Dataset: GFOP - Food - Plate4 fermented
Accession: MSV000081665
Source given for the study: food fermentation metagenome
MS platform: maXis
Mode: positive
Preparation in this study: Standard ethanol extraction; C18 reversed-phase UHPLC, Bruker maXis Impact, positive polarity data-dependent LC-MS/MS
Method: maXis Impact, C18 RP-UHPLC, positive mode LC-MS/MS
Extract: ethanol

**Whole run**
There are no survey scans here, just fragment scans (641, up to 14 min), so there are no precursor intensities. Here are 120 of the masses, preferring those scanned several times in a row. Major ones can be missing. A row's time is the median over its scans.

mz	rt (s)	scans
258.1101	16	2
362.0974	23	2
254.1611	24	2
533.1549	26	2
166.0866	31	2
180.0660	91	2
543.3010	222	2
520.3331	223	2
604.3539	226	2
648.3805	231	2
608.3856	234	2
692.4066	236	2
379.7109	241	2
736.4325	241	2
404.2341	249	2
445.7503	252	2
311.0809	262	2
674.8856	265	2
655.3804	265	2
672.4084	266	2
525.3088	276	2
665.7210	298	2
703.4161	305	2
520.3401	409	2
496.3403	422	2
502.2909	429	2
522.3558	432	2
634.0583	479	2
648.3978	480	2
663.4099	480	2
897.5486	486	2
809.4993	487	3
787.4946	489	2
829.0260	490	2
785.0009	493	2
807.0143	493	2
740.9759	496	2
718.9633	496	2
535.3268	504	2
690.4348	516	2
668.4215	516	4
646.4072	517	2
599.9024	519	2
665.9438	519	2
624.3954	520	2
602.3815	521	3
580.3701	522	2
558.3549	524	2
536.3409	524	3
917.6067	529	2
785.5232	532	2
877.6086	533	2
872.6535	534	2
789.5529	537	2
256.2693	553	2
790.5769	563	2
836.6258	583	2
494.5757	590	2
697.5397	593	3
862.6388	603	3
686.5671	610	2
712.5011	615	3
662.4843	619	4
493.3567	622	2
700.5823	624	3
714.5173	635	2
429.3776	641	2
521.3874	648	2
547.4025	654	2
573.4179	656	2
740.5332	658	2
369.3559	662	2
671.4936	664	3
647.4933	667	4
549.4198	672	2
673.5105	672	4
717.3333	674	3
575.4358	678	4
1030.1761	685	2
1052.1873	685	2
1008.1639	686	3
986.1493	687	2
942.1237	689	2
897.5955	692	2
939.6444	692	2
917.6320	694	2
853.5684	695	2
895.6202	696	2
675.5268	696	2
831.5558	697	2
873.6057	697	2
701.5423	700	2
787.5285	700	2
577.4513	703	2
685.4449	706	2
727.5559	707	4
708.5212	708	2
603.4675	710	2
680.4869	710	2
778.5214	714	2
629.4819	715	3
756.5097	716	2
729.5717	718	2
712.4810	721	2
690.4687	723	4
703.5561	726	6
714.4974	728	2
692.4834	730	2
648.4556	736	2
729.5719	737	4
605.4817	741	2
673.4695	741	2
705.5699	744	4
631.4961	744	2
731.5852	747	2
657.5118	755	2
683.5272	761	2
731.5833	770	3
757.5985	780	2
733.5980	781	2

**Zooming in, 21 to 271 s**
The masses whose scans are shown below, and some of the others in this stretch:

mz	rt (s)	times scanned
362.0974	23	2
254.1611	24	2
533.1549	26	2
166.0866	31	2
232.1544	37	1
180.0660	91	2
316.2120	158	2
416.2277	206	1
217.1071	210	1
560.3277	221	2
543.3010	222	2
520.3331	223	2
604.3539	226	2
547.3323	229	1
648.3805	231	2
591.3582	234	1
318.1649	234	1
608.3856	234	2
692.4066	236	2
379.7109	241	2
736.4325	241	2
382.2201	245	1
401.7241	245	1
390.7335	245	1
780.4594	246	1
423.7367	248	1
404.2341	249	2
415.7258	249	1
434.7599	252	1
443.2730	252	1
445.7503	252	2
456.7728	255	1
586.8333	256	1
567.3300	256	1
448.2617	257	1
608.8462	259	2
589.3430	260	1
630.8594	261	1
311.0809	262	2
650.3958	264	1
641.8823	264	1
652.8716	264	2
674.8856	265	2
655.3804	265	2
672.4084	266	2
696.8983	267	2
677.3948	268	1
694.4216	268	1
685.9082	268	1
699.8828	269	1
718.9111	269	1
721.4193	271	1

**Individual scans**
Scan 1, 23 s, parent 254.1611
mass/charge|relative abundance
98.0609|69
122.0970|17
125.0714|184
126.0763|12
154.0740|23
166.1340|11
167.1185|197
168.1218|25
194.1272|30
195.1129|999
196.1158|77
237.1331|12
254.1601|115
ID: Tentatively Verpacamide A, NC(N)=NCCCC1NC(=O)C2CCCN2C1=O or a related isomer (C11H19N5O2, [M+H]+).
Assigned peaks:
- 98.0609 C5H8NO+
- 125.0714 C6H9N2O+
- 167.1185 C9H15N2O+ (loss of C2H5N3O)
- 195.1129 C10H15N2O2+ (loss of CH5N3)
- 254.1601 C11H20N5O2+ (precursor)

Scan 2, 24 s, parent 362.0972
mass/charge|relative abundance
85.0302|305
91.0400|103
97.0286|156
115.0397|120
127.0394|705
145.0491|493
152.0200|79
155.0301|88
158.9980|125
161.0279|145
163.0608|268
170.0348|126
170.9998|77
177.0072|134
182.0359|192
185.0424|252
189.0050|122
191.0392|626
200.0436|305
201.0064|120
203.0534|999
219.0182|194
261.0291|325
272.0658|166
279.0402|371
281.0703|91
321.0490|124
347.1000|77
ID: Small ions: 163.0608 C6H11O5+, 127.0394 C6H7O3+, 115.0397 C5H7O3+, 97.0286 C5H5O2+.

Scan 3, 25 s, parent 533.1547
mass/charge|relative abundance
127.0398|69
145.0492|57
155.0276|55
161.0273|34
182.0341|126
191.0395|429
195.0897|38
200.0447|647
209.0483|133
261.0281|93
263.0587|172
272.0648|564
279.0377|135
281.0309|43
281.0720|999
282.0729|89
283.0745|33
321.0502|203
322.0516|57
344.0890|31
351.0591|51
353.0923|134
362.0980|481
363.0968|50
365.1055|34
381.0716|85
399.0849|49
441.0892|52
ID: Neutral losses: C6H12O6 to 353.0923, C12H20O10 to 209.0483. Small ions: 127.0398 C6H7O3+.

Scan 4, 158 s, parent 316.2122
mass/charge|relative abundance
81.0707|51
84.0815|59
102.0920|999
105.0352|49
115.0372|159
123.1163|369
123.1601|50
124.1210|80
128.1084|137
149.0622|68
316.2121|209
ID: Tentative composition C16H30NO5+. This spectrum alone may not be enough to confirm it.
Assigned peaks:
- 81.0707 C6H9+
- 84.0815 C5H10N+
- 102.0920 C5H12NO+
- 123.1163 C9H15+
- 316.2121 C16H30NO5+ (precursor)

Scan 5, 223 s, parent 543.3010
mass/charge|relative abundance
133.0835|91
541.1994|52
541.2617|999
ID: The ion is C24H47O13+. Another ion of the same compound would help confirm this. Some main peaks are unassigned, so the spectrum may be mixed.

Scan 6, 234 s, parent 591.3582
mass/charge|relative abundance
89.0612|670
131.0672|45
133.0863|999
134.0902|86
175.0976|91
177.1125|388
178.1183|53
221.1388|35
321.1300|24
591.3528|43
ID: [M+H]+, C26H54O14, OCCOCCOCCOCCOCCOCCOCCOCCOCCOCCOCCOCCOCCO, HO-PEG13-OH [level 2].
Assigned peaks:
- 175.0976 C8H15O4+
- 177.1125 C8H17O4+
- 221.1388 C10H21O5+

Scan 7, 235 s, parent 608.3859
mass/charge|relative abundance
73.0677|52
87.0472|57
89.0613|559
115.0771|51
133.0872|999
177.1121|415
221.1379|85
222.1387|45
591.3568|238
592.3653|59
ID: Appears at about the same time as scan 6, and together they fit one molecule, C26H54O14, as [M+H]+ there and [M+NH4]+ here. [M+NH4]+ of C26H54O14, probably HO-PEG13-OH, OCCOCCOCCOCCOCCOCCOCCOCCOCCOCCOCCOCCOCCO. This scan alone may not settle the call.
Chance of each structure for C26H54O14 [M+NH4]+:
- 0.80 HO-PEG13-OH, OCCOCCOCCOCCOCCOCCOCCOCCOCCOCCOCCOCCOCCO
- 0.20 none of these
Assigned peaks:
- 177.1121 C8H17O4+

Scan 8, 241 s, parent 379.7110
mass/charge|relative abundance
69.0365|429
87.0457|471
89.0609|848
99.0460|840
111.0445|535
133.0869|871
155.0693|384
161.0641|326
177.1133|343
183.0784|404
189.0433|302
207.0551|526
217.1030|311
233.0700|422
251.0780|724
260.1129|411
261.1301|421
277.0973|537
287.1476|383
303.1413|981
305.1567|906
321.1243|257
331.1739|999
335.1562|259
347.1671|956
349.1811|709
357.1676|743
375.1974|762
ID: Small ions: 111.0445 C6H7O2+.

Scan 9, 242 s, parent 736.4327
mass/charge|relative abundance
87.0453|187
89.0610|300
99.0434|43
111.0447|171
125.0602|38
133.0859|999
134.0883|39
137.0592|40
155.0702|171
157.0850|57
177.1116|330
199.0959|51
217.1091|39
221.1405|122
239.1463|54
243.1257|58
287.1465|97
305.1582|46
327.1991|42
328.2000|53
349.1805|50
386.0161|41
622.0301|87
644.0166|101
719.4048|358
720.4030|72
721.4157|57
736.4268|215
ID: Small ions: 155.0702 C8H11O3+, 111.0447 C6H7O2+.

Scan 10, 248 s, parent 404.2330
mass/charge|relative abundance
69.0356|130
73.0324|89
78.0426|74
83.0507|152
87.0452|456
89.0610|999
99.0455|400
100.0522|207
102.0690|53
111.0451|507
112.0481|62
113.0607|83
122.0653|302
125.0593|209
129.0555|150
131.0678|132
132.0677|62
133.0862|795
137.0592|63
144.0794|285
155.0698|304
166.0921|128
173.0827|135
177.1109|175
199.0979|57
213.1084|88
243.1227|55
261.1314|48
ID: Small ions: 173.0827 C9H9N4+.

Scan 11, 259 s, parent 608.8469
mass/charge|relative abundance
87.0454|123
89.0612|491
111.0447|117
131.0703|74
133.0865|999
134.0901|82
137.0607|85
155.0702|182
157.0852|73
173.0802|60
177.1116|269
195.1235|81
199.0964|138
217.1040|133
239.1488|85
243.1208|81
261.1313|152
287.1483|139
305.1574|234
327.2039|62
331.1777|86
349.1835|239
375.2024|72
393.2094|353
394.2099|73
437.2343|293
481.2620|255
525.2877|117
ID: Small ions: 131.0703 C6H11O3+, 111.0447 C6H7O2+.

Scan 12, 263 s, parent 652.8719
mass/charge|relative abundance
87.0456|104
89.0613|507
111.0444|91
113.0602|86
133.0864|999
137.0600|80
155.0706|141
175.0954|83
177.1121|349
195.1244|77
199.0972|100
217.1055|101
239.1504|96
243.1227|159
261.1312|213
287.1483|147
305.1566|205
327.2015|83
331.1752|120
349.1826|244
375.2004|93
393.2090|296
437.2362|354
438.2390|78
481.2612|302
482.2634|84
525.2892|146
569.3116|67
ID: Small ions: 155.0706 C8H11O3+, 137.0600 C8H9O2+, 113.0602 C6H9O2+, 111.0444 C6H7O2+.

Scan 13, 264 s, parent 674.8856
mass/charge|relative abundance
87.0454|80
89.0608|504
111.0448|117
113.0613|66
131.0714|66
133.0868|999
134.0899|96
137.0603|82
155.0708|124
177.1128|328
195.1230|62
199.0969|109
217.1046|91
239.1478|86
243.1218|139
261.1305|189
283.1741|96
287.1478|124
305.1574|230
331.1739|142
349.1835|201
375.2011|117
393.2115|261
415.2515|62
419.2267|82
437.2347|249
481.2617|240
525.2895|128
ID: Small ions: 155.0708 C8H11O3+, 137.0603 C8H9O2+, 111.0448 C6H7O2+.

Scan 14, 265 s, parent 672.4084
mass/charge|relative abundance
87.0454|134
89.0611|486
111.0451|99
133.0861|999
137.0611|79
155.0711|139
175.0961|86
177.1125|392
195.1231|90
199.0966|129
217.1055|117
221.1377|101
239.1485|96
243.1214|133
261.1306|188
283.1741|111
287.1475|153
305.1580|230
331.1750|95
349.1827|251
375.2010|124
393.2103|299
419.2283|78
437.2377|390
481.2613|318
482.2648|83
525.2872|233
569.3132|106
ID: Small ions: 155.0711 C8H11O3+.

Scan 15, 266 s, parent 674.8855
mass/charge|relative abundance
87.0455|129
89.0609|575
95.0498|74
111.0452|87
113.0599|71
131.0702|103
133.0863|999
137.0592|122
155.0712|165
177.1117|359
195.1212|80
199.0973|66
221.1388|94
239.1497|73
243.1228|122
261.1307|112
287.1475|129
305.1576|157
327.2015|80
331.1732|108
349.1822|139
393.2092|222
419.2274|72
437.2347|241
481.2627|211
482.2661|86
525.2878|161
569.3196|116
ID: Small ions: 155.0712 C8H11O3+, 131.0702 C6H11O3+, 113.0599 C6H9O2+, 95.0498 C6H7O+.

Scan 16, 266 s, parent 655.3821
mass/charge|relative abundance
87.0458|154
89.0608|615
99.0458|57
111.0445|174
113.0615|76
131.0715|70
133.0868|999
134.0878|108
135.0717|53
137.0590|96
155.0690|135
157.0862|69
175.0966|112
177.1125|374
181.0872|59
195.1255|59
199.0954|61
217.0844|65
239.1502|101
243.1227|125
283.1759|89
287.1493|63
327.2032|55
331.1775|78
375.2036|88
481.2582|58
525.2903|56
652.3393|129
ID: Small ions: 157.0862 C8H13O3+, 111.0445 C6H7O2+.

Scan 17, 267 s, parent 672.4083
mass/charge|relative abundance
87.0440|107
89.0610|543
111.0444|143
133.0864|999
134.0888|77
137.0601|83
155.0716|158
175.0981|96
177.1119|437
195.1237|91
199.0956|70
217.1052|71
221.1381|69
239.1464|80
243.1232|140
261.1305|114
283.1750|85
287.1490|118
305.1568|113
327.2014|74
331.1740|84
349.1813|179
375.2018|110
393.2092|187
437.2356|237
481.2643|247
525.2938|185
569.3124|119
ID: Small ions: 137.0601 C8H9O2+, 111.0444 C6H7O2+, 87.0440 C4H7O2+.

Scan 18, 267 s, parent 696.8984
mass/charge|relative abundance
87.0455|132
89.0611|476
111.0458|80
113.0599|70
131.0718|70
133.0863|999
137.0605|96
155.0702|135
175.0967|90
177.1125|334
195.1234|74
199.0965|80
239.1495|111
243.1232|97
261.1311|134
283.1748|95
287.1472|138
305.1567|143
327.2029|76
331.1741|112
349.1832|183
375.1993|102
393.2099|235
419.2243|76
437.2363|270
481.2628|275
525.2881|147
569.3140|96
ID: Small ions: 137.0605 C8H9O2+, 113.0599 C6H9O2+.

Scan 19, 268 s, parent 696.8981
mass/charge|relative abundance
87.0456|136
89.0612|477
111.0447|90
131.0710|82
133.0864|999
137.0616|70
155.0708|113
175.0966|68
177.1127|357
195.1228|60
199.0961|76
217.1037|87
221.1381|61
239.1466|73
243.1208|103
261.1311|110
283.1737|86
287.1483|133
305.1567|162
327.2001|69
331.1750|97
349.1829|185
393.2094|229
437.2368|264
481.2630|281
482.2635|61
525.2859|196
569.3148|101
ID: Small ions: 155.0708 C8H11O3+, 131.0710 C6H11O3+, 111.0447 C6H7O2+.

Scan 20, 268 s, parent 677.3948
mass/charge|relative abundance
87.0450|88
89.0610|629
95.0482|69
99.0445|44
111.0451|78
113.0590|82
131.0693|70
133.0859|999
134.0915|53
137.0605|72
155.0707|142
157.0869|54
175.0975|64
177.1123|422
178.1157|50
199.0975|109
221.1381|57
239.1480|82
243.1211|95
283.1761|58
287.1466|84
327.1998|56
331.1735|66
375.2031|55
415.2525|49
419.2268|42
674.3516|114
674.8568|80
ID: Small ions: 155.0707 C8H11O3+, 137.0605 C8H9O2+.

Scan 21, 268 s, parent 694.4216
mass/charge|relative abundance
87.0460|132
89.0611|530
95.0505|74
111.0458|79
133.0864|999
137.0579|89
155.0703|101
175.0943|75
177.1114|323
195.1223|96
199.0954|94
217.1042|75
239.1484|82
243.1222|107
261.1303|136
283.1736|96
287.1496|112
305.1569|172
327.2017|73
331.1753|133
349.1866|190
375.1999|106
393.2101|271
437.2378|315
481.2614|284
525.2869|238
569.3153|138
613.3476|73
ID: Tentative composition C30H64NO16+. This spectrum alone may not be enough to confirm it.

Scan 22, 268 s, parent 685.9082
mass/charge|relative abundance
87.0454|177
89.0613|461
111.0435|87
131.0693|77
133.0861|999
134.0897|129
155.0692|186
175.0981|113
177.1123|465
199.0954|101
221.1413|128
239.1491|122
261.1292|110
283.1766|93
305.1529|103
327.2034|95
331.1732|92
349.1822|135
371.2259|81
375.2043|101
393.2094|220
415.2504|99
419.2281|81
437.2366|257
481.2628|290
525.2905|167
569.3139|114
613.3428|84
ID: No confident match or formula.

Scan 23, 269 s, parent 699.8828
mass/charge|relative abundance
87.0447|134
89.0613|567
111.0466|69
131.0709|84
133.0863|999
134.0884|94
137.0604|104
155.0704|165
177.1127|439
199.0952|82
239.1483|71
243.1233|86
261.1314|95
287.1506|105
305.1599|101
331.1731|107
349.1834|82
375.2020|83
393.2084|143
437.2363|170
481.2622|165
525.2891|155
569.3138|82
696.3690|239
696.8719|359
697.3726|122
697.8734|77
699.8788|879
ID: Small ions: 155.0704 C8H11O3+, 137.0604 C8H9O2+, 131.0709 C6H11O3+, 87.0447 C4H7O2+.

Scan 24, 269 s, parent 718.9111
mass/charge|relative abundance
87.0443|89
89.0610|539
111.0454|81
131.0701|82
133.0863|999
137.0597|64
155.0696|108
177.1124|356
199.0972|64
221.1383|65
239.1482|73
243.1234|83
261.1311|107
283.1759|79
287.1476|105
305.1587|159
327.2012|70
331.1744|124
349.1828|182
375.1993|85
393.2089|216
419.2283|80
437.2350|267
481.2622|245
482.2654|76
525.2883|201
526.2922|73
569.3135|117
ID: Small ions: 131.0701 C6H11O3+, 87.0443 C4H7O2+.

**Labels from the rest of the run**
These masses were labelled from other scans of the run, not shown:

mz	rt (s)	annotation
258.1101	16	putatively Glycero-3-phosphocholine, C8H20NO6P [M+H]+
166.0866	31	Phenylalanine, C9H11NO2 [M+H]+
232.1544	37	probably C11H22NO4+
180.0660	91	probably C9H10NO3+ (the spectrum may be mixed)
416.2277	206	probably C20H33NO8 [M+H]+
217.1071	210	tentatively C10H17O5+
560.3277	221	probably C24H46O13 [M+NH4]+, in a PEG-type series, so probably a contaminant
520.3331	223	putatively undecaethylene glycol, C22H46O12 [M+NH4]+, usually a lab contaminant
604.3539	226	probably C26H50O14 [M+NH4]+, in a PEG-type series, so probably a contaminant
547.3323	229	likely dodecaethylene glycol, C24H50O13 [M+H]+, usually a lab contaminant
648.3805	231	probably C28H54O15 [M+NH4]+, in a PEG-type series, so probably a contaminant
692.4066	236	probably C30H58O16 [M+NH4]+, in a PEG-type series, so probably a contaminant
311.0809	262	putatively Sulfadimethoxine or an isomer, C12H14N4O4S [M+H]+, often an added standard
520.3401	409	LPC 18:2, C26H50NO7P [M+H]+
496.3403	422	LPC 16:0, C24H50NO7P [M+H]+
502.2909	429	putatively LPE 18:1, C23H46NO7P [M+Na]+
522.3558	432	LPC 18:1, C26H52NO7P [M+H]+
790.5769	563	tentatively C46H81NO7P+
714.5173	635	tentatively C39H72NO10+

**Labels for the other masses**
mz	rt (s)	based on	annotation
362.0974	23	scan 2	not assigned
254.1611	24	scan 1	tentatively Verpacamide A or an isomer, C11H19N5O2 [M+H]+
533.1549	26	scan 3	not assigned
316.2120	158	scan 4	tentatively C16H30NO5+
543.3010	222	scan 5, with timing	probably [M+H]+ of the molecule that gives 560.3277 (C24H46O13), in a PEG-type series, so probably a contaminant
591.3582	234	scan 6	putatively HO-PEG13-OH, C26H54O14 [M+H]+, usually a lab contaminant
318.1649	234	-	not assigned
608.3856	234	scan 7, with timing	probably [M+NH4]+ of the molecule that gives 591.3582 (putatively HO-PEG13-OH), usually a lab contaminant
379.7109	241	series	likely an ethoxylated polymer, in a series with steps of C2H4O
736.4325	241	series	likely an ethoxylated polymer, in a series with steps of C2H4O
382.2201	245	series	likely an ethoxylated polymer, in a series with steps of C2H4O
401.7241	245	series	likely an ethoxylated polymer, in a series with steps of C2H4O
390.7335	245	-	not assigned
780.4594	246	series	likely an ethoxylated polymer, in a series with steps of C2H4O
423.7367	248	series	likely an ethoxylated polymer, in a series with steps of C2H4O
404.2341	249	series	likely an ethoxylated polymer, in a series with steps of C2H4O
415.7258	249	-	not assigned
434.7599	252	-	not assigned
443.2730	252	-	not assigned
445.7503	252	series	likely an ethoxylated polymer, in a series with steps of C2H4O
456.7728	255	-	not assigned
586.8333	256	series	likely an ethoxylated polymer, in a series with steps of C2H4O
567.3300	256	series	likely an ethoxylated polymer, in a series with steps of C2H4O
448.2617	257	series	likely an ethoxylated polymer, in a series with steps of C2H4O
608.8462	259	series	likely an ethoxylated polymer, in a series with steps of C2H4O
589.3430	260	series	likely an ethoxylated polymer, in a series with steps of C2H4O
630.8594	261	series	likely an ethoxylated polymer, in a series with steps of C2H4O
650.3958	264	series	likely an ethoxylated polymer, in a series with steps of C2H4O
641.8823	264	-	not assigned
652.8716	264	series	likely an ethoxylated polymer, in a series with steps of C2H4O
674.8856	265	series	likely an ethoxylated polymer, in a series with steps of C2H4O
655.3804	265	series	likely an ethoxylated polymer, in a series with steps of C2H4O
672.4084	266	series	likely an ethoxylated polymer, in a series with steps of C2H4O
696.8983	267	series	likely an ethoxylated polymer, in a series with steps of C2H4O
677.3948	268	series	likely an ethoxylated polymer, in a series with steps of C2H4O
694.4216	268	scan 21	tentatively C30H64NO16+, in a PEG-type series, so probably a contaminant
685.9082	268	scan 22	not assigned
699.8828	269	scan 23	not assigned
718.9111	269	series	likely an ethoxylated polymer, in a series with steps of C2H4O
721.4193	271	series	likely an ethoxylated polymer, in a series with steps of C2H4O
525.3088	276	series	likely an ethoxylated polymer, in a series with steps of C2H4O
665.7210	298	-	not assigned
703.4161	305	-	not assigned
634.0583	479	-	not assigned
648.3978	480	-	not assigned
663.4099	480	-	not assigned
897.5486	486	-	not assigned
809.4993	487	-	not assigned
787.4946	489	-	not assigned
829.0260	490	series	likely an ethoxylated polymer, in a series with steps of C2H4O
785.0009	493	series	likely an ethoxylated polymer, in a series with steps of C2H4O
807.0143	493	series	likely an ethoxylated polymer, in a series with steps of C2H4O
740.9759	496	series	likely an ethoxylated polymer, in a series with steps of C2H4O
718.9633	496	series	likely an ethoxylated polymer, in a series with steps of C2H4O
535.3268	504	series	likely an ethoxylated polymer, in a series with steps of C2H4O
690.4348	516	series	likely an ethoxylated polymer, in a series with steps of C2H4O
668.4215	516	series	likely an ethoxylated polymer, in a series with steps of C2H4O
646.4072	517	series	likely an ethoxylated polymer, in a series with steps of C2H4O
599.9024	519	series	likely an ethoxylated polymer, in a series with steps of C2H4O
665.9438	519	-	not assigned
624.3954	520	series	likely an ethoxylated polymer, in a series with steps of C2H4O
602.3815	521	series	likely an ethoxylated polymer, in a series with steps of C2H4O
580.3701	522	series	likely an ethoxylated polymer, in a series with steps of C2H4O
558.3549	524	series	likely an ethoxylated polymer, in a series with steps of C2H4O
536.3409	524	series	likely an ethoxylated polymer, in a series with steps of C2H4O
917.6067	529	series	likely an ethoxylated polymer, in a series with steps of C2H4O
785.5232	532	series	likely an ethoxylated polymer, in a series with steps of C2H4O
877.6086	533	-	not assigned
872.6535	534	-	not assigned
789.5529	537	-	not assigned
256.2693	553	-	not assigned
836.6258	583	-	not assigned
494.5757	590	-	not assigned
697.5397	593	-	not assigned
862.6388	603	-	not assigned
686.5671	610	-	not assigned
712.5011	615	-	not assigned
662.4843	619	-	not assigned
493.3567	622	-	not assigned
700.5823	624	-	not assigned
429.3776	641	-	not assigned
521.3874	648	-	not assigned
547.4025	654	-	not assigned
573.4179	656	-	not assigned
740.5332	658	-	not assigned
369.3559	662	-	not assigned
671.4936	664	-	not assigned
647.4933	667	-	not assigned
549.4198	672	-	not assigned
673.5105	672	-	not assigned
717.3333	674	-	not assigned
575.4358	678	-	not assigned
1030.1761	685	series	likely an ethoxylated polymer, in a series with steps of C2H4O
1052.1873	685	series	likely an ethoxylated polymer, in a series with steps of C2H4O
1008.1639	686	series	likely an ethoxylated polymer, in a series with steps of C2H4O
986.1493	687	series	likely an ethoxylated polymer, in a series with steps of C2H4O
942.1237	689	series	likely an ethoxylated polymer, in a series with steps of C2H4O
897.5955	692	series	likely an ethoxylated polymer, in a series with steps of C2H4O
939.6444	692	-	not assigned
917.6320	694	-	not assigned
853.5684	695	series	likely an ethoxylated polymer, in a series with steps of C2H4O
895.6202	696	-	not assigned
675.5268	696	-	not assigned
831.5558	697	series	likely an ethoxylated polymer, in a series with steps of C2H4O
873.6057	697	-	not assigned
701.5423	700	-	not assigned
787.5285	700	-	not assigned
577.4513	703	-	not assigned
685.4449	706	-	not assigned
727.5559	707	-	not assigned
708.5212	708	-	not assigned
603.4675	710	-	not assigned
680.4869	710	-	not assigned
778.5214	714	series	likely an ethoxylated polymer, in a series with steps of C2H4O
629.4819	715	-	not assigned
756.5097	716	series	likely an ethoxylated polymer, in a series with steps of C2H4O
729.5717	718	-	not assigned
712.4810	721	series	likely an ethoxylated polymer, in a series with steps of C2H4O
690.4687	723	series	likely an ethoxylated polymer, in a series with steps of C2H4O
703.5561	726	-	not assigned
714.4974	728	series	likely an ethoxylated polymer, in a series with steps of C2H4O
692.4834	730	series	likely an ethoxylated polymer, in a series with steps of C2H4O
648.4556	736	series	likely an ethoxylated polymer, in a series with steps of C2H4O
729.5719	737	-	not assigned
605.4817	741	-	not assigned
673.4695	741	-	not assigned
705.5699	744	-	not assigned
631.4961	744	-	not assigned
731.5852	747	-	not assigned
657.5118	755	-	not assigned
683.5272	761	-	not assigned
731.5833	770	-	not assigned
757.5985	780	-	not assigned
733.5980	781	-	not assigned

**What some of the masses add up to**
- At 221 s, 2 masses probably come from one molecule, C24H46O13, in a PEG-type series, so probably a contaminant: 560.3277 [M+NH4]+ and 543.3010 [M+H]+.
- At 234 s, 2 masses probably come from one molecule, putatively HO-PEG13-OH (C26H54O14), usually a lab contaminant: 591.3582 [M+H]+ and 608.3856 [M+NH4]+.